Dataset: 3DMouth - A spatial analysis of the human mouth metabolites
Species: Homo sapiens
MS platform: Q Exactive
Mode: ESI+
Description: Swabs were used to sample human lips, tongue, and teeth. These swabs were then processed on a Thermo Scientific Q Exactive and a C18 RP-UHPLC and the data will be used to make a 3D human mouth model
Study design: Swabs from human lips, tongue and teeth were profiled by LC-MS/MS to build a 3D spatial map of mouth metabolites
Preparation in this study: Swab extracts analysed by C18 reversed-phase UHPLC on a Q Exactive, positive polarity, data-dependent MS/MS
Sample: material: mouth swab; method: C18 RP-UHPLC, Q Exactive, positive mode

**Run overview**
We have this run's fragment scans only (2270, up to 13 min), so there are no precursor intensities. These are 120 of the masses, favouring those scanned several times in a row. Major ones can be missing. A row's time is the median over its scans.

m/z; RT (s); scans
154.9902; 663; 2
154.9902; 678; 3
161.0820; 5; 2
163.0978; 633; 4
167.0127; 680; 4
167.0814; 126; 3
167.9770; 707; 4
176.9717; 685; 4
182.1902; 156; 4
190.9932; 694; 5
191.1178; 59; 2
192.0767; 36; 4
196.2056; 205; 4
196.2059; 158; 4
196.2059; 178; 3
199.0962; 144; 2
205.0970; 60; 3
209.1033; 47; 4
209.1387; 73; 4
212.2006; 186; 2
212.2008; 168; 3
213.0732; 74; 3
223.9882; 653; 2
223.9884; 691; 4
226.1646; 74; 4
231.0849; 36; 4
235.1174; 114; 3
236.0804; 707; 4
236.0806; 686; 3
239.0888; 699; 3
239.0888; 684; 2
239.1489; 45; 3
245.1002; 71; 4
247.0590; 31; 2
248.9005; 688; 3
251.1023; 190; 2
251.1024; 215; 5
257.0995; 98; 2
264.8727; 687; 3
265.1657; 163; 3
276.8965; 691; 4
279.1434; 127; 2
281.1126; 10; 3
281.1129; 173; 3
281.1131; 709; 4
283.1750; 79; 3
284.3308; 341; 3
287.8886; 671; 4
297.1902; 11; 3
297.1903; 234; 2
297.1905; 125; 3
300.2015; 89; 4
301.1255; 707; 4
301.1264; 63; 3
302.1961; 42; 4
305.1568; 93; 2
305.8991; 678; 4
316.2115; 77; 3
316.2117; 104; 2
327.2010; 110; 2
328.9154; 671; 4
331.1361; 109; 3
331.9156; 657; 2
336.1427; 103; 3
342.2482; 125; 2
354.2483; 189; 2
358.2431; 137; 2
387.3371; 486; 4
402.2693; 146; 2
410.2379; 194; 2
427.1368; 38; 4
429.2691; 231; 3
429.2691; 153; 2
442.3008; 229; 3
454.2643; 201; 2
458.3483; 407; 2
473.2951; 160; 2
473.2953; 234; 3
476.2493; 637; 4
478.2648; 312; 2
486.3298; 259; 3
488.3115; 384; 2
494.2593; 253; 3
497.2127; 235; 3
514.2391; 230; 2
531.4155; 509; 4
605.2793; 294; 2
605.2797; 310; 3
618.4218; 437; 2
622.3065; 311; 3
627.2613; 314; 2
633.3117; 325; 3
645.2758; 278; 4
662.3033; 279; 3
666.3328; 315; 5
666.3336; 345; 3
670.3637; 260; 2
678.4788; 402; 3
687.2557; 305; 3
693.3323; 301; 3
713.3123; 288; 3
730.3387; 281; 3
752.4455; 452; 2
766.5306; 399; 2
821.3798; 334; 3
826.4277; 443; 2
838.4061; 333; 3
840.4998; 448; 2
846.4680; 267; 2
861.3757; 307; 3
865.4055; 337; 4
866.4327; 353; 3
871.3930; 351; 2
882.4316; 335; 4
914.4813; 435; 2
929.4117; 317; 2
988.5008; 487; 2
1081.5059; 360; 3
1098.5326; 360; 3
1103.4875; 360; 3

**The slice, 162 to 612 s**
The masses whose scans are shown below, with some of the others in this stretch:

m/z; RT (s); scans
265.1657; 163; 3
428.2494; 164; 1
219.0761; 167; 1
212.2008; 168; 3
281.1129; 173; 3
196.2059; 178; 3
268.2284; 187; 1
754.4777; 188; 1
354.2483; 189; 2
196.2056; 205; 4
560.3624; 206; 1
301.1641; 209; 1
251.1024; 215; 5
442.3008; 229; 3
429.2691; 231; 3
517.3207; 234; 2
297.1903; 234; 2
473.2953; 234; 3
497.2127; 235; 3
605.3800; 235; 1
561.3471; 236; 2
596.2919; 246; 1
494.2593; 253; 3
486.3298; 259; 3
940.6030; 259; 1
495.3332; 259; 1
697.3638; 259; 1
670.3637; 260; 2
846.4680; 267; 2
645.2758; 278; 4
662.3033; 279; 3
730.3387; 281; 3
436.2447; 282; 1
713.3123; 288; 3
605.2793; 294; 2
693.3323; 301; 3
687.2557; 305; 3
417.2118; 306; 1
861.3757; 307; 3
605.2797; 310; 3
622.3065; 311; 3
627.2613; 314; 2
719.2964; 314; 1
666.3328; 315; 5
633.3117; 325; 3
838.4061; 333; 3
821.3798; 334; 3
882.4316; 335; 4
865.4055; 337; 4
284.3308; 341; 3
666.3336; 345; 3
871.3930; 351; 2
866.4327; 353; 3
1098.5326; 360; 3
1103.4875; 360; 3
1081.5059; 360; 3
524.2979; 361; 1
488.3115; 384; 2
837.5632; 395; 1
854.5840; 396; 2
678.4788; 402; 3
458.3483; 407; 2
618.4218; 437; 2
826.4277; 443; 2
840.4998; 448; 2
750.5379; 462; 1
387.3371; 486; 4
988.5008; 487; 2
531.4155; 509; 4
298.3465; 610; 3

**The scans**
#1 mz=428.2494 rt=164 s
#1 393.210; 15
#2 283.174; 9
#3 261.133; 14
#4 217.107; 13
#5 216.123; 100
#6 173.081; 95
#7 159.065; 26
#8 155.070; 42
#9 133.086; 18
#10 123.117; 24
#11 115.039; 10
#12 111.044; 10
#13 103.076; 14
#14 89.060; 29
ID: Assigned ions: 216.123 C10H18NO4+, 173.081 C8H13O4+, 159.065 C7H11O4+, 89.060 C4H9O2+. Composition C18H38NO10+; not identified further. Estimated probability 0.98.

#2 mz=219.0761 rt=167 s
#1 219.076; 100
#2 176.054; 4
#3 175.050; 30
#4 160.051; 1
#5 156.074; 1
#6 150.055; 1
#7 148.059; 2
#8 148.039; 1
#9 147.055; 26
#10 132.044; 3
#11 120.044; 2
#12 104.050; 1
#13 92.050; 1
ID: Composition C11H11N2O3+; not identified further. Estimated probability 0.98.

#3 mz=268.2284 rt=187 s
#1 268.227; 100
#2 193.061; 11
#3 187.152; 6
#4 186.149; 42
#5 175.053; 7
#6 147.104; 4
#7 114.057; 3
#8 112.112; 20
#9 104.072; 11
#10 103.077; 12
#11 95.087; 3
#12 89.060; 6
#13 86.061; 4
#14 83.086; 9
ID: Candidate ion formulas, none certain: C16H30NO2+ 0.37. Low-mass fragments fit 112.112 C7H14N+, 89.060 C4H9O2+, 86.061 C4H8NO+, 83.086 C6H11+.

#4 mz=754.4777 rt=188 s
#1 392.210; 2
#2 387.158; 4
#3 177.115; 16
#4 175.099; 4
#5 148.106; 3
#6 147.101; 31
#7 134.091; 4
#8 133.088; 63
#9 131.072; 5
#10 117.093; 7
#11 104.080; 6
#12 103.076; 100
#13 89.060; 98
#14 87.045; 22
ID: C33H72NO17+; most likely C33H68O17 as [M+NH4]+. No structure assigned. Estimated probability 0.94. Class: Organooxygen compounds.
Candidates for C33H68O17 [M+NH4]+, with the chance of each:
- COCCOCCOCCOCCOCCOCCOCCOCCOCCOCCOCCOCCOCCOCCOCCOCCO: 0.48
- none of these: 0.52

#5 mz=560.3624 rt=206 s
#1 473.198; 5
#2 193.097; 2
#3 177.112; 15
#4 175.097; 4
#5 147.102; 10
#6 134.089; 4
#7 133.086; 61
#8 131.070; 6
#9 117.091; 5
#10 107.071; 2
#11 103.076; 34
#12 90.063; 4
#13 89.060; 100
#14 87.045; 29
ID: C25H54NO12+; most likely C25H50O12 as [M+NH4]+. No structure assigned. Estimated probability 0.98. Class: Organooxygen compounds.
Candidates for C25H50O12 [M+NH4]+, with the chance of each:
- C=CCOCCOCCOCCOCCOCCOCCOCCOCCOCCOCCOCCO: 0.44
- CC(C)(C)OC(=O)CCOCCOCCOCCOCCOCCOCCOCCOCCOCCO: 0.05
- C=C(C)OCCOCCOCCOCCOCCOCCOCCOCCOCCOCCOCCO (in silico): 0.03
- none of these: 0.48

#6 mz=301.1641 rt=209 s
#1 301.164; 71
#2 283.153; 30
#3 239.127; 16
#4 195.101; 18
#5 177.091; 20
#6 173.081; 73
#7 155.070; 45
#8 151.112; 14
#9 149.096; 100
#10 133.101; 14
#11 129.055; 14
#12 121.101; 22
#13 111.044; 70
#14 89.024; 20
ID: Ion formula probably C15H25O6+. Estimated probability 0.60.

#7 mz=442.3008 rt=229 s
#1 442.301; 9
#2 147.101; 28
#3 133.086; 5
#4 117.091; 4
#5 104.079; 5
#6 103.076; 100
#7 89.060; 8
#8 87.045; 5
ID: C20H44NO9+; most likely C20H40O9 as [M+NH4]+. No structure assigned. Estimated probability 0.93. Class: Organooxygen compounds.
Candidates for C20H40O9 [M+NH4]+, with the chance of each:
- C=CCOCCOCCOCCOCCOCCOCCOCCOCCOC: 0.44
- COCCOCCOCCOCCOCCOCCOCCC(=O)OC(C)(C)C: 0.04
- C=C(C)OCCOCCOCCOCCOCCOCCOCCOCCOC (in silico): 0.03
- none of these: 0.49

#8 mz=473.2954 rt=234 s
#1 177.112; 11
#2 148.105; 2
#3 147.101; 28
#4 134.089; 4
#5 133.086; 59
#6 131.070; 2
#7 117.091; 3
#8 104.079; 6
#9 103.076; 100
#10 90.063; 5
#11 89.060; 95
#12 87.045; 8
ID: Peaks explained: 147.101 C7H15O3+, 103.076 C5H11O2+, 89.060 C4H9O2+. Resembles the [M+H]+ spectrum of undecaethylene glycol (OCCOCCOCCOCCOCCOCCOCCOCCOCCOCCOCCO, m/z 503.3062); the precursor differs by -CH2O. So [M+H]+ of C21H44O11. The formula is firmer than the structure.

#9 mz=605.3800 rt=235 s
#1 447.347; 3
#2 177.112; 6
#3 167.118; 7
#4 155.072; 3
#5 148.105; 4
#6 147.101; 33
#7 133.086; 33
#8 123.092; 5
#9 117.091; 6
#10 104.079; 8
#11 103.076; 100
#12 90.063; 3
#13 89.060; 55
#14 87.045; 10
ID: Fragment formulas: 167.118 C9H15N2O+, 147.101 C7H15O3+, 103.076 C5H11O2+, 87.045 C4H7O2+. Ion formula probably C33H53N2O8+. Estimated probability 0.51.

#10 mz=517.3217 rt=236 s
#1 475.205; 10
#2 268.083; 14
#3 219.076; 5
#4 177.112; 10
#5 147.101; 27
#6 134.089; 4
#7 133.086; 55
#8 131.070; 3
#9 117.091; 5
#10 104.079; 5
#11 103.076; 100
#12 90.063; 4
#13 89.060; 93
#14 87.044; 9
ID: Peaks explained: 177.112 C8H17O4+, 147.101 C7H15O3+, 103.076 C5H11O2+, 89.060 C4H9O2+. C23H49O12+; most likely C23H48O12 as [M+H]+. No structure assigned. Estimated probability 0.97. Class: Organooxygen compounds.

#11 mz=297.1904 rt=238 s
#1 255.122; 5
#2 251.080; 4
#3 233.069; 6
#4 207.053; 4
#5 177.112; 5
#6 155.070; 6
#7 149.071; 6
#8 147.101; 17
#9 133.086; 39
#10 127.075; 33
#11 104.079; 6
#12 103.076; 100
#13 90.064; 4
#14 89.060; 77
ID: C13H29O7+; most likely C13H28O7 as [M+H]+. No structure assigned. Estimated probability 0.99.
Candidates for C13H28O7 [M+H]+, with the chance of each:
- hexaethylene glycol monomethyl ether, COCCOCCOCCOCCOCCOCCO: 0.44
- none of these: 0.56

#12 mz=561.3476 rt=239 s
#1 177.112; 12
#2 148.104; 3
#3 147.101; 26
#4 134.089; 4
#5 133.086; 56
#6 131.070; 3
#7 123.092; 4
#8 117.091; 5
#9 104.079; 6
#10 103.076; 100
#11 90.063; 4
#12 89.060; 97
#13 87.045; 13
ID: Assigned ions: 147.101 C7H15O3+, 103.076 C5H11O2+, 89.060 C4H9O2+. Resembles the [M+H]+ spectrum of HO-PEG13-OH (OCCOCCOCCOCCOCCOCCOCCOCCOCCOCCOCCOCCOCCO, m/z 591.3586); the precursor differs by -CH2O. That gives C25H52O13 ([M+H]+). The formula is firmer than the structure.

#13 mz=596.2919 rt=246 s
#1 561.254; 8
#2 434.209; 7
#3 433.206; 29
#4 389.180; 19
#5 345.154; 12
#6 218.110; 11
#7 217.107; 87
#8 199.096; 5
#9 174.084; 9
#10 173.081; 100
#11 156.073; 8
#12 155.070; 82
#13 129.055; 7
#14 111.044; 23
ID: C26H46NO14+; most likely C26H42O14 as [M+NH4]+. No structure assigned. Estimated probability 0.92. Class: Carboxylic acids and derivatives.
Candidates for C26H42O14 [M+NH4]+, with the chance of each:
- O=C(O)CCCCC(=O)OCCOCCOC(=O)CCCCC(=O)OCCOCCOC(=O)CCCCC(=O)O (in silico): 0.19
- none of these: 0.81

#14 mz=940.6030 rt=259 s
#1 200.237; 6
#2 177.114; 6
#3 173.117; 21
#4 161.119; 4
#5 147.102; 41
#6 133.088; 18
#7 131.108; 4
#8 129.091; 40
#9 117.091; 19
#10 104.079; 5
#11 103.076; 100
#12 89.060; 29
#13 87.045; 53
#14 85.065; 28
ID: Low-mass fragments fit 89.060 C4H9O2+, 87.045 C4H7O2+. Commonly read as 89.060 (polyethylene glycol unit), though other structures fit.

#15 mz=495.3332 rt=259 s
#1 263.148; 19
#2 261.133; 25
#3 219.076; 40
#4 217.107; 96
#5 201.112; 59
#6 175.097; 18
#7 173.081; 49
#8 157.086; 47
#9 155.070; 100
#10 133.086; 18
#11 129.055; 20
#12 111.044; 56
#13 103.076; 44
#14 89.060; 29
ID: Candidate ion formulas, none certain: C28H47O7+ 0.44. Low-mass fragments fit 89.060 C4H9O2+. Commonly read as 89.060 (polyethylene glycol unit), though other structures fit.

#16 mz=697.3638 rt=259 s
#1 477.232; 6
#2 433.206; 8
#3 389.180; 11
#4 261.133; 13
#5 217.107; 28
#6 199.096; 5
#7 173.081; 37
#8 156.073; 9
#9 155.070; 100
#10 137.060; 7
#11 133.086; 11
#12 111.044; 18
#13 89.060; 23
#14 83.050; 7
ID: Composition C32H57O16+; not identified further. Another ion of the same compound would help confirm this. Estimated probability 0.92.

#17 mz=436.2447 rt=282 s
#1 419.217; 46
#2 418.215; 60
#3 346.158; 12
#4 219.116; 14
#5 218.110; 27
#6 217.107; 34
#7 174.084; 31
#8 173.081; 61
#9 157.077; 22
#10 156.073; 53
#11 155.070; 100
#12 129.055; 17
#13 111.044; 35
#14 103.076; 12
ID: No annotation.

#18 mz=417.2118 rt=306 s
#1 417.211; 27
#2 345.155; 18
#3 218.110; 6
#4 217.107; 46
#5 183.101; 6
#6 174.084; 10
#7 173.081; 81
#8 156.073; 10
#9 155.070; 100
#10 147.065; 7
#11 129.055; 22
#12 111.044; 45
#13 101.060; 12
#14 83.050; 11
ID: Fragment formulas: 217.107 C10H17O5+, 173.081 C8H13O4+, 111.044 C6H7O2+. Composition C20H33O9+; not identified further. May be an in-source fragment. Estimated probability 0.90.

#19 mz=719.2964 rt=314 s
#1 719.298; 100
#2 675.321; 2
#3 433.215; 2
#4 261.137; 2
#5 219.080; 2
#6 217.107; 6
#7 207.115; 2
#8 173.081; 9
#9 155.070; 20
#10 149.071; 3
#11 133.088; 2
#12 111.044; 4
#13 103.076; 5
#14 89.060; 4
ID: Level 4: C34H40FN10O5P | [M+H]+.

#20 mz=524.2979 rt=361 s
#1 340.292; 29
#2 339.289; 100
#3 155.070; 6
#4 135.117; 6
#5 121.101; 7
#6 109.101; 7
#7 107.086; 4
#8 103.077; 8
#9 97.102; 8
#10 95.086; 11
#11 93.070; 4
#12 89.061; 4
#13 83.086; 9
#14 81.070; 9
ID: Composition C24H47NO9P+; not identified further. Estimated probability 1.00. Class: Glycerophospholipids.

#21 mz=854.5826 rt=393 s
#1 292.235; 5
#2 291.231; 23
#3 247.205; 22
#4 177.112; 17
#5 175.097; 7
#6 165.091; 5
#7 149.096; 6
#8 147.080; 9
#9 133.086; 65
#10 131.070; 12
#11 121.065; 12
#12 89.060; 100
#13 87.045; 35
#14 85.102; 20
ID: Tentatively CCCCCCCCCc1ccc(OCCOCCOCCOCCOCCOCCOCCOCCOCCOCCOCCOCCOCCOCCO)cc1 or a related isomer (C43H80O15, [M+NH4]+). Estimated probability 0.52.
Candidates for C43H80O15 [M+NH4]+, with the chance of each:
- CCCCCCCCCc1ccc(OCCOCCOCCOCCOCCOCCOCCOCCOCCOCCOCCOCCOCCOCCO)cc1: 0.33
- CCC(C)CCC(CC)c1ccc(OCCOCCOCCOCCOCCOCCOCCOCCOCCOCCOCCOCCOCCOCCO)cc1: 0.06
- CCCCCCC(C)(C)c1ccc(OCCOCCOCCOCCOCCOCCOCCOCCOCCOCCOCCOCCOCCOCCO)cc1: 0.04
- none of these: 0.57

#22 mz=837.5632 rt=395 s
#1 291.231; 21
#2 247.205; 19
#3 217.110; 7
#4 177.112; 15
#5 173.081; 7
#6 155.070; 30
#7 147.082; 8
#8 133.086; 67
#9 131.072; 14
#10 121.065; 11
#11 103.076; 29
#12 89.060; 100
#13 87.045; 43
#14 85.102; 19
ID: Appears at about the same time as scan 21, and the two masses fit one molecule, C43H80O15, as [M+NH4]+ there and [M+H]+ here. The ion is then C43H81O15+.
Candidates for C43H80O15 [M+H]+, with the chance of each:
- CCCCCCCCCc1ccc(OCCOCCOCCOCCOCCOCCOCCOCCOCCOCCOCCOCCOCCOCCO)cc1: 0.46
- none of these: 0.54

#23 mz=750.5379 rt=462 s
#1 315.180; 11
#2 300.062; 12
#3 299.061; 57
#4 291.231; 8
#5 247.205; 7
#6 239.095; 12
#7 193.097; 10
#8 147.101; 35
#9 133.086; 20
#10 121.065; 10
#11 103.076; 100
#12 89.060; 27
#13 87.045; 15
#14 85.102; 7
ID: Low-mass fragments fit 89.060 C4H9O2+, 87.045 C4H7O2+, 85.102 C6H13+. Commonly read as 89.060 (polyethylene glycol unit), though other structures fit.

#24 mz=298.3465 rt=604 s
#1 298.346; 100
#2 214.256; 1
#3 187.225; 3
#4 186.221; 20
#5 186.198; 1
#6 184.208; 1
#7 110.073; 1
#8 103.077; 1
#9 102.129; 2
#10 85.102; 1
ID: Ion formula probably C20H44N+. This scan alone may not settle the call. Estimated probability 0.68.

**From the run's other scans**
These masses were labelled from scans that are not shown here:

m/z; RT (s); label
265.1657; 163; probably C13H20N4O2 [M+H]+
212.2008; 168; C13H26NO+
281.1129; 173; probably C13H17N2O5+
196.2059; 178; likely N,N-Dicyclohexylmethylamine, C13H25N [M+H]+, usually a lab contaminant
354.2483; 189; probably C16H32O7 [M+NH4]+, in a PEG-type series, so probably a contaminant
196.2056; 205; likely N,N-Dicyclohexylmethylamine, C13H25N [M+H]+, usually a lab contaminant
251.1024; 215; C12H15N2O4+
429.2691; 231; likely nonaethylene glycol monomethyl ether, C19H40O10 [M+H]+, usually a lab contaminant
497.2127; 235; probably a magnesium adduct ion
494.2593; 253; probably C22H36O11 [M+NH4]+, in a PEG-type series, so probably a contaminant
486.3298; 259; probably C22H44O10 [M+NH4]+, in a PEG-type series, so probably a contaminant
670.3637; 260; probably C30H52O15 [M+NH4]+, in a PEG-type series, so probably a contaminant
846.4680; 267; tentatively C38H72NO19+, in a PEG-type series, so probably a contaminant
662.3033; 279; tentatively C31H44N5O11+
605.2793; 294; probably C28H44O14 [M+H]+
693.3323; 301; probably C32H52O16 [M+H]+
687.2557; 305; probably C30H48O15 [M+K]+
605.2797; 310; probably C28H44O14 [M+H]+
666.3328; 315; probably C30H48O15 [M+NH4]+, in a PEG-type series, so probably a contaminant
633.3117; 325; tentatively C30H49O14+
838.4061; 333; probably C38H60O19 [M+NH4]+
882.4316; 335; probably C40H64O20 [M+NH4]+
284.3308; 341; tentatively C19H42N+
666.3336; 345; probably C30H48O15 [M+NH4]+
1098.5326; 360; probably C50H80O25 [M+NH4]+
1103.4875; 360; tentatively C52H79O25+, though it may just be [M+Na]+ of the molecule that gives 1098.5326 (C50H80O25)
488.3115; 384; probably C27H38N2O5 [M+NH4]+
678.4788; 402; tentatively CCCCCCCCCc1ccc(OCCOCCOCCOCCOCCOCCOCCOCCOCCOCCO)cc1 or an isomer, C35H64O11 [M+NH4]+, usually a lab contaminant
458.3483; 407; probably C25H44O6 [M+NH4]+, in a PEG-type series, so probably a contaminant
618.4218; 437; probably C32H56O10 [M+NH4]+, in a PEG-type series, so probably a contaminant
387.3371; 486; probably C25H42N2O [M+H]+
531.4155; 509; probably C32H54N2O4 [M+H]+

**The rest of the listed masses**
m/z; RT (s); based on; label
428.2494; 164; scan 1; C18H38NO10+
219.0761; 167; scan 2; C11H11N2O3+
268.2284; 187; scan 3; not assigned
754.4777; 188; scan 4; probably C33H68O17 [M+NH4]+, in a PEG-type series, so probably a contaminant
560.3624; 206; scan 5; probably C25H50O12 [M+NH4]+
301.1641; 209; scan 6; tentatively C15H25O6+
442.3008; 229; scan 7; probably C20H40O9 [M+NH4]+, in a PEG-type series, so probably a contaminant
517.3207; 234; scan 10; probably C23H48O12 [M+H]+, in a PEG-type series, so probably a contaminant
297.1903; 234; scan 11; probably C13H28O7 [M+H]+
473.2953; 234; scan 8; probably C21H44O11 [M+H]+, in a PEG-type series, so probably a contaminant
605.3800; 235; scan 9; tentatively C33H53N2O8+
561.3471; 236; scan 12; probably C25H52O13 [M+H]+, in a PEG-type series, so probably a contaminant
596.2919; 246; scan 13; probably C26H42O14 [M+NH4]+
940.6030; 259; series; likely a PEG-type polymer or detergent, in a series 44.026 Da apart in neutral mass
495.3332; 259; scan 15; not assigned
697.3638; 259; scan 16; probably C32H57O16+, in a PEG-type series, so probably a contaminant
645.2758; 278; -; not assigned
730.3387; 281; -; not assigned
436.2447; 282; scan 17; not assigned
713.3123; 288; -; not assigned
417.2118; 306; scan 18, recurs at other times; C20H33O9+ (perhaps background, or a peak's tail)
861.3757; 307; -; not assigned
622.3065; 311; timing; probably [M+NH4]+ of the molecule that gives 605.2797 (C28H44O14)
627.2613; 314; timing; probably [M+Na]+ of the molecule that gives 605.2797 (C28H44O14)
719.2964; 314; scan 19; probably C34H40FN10O5P [M+H]+
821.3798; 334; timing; probably [M+H]+ of the molecule that gives 838.4061 (C38H60O19)
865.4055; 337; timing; probably [M+H]+ of the molecule that gives 882.4316 (C40H64O20)
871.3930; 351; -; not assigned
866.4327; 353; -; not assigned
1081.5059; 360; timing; probably [M+H]+ of the molecule that gives 1098.5326 (C50H80O25)
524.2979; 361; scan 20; C24H47NO9P+
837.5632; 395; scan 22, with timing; probably [M+H]+ of the molecule that gives 854.5840 (C43H80O15), usually a lab contaminant
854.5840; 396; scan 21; tentatively CCCCCCCCCc1ccc(OCCOCCOCCOCCOCCOCCOCCOCCOCCOCCOCCOCCOCCOCCO)cc1 or an isomer, C43H80O15 [M+NH4]+, usually a lab contaminant
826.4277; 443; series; likely a PEG-type polymer or detergent, in a series 44.026 Da apart in neutral mass
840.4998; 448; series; likely a PEG-type polymer or detergent, in a series 44.026 Da apart in neutral mass
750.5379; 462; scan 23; not assigned
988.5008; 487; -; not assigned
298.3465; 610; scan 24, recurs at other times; tentatively C20H44N+ (perhaps background, or a peak's tail)

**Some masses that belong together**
- At 310 s, 3 masses probably come from one molecule, C28H44O14: 605.2797 [M+H]+, 627.2613 [M+Na]+ and 622.3065 [M+NH4]+.
- At 333 s, 2 masses probably come from one molecule, C38H60O19: 838.4061 [M+NH4]+ and 821.3798 [M+H]+.
- At 335 s, 2 masses probably come from one molecule, C40H64O20: 882.4316 [M+NH4]+ and 865.4055 [M+H]+.
- At 360 s, 2 masses probably come from one molecule, C50H80O25: 1098.5326 [M+NH4]+ and 1081.5059 [M+H]+.
- At 396 s, 2 masses probably come from one molecule, tentatively CCCCCCCCCc1ccc(OCCOCCOCCOCCOCCOCCOCCOCCOCCOCCOCCOCCOCCOCCO)cc1 or an isomer (C43H80O15), usually a lab contaminant: 854.5840 [M+NH4]+ and 837.5632 [M+H]+.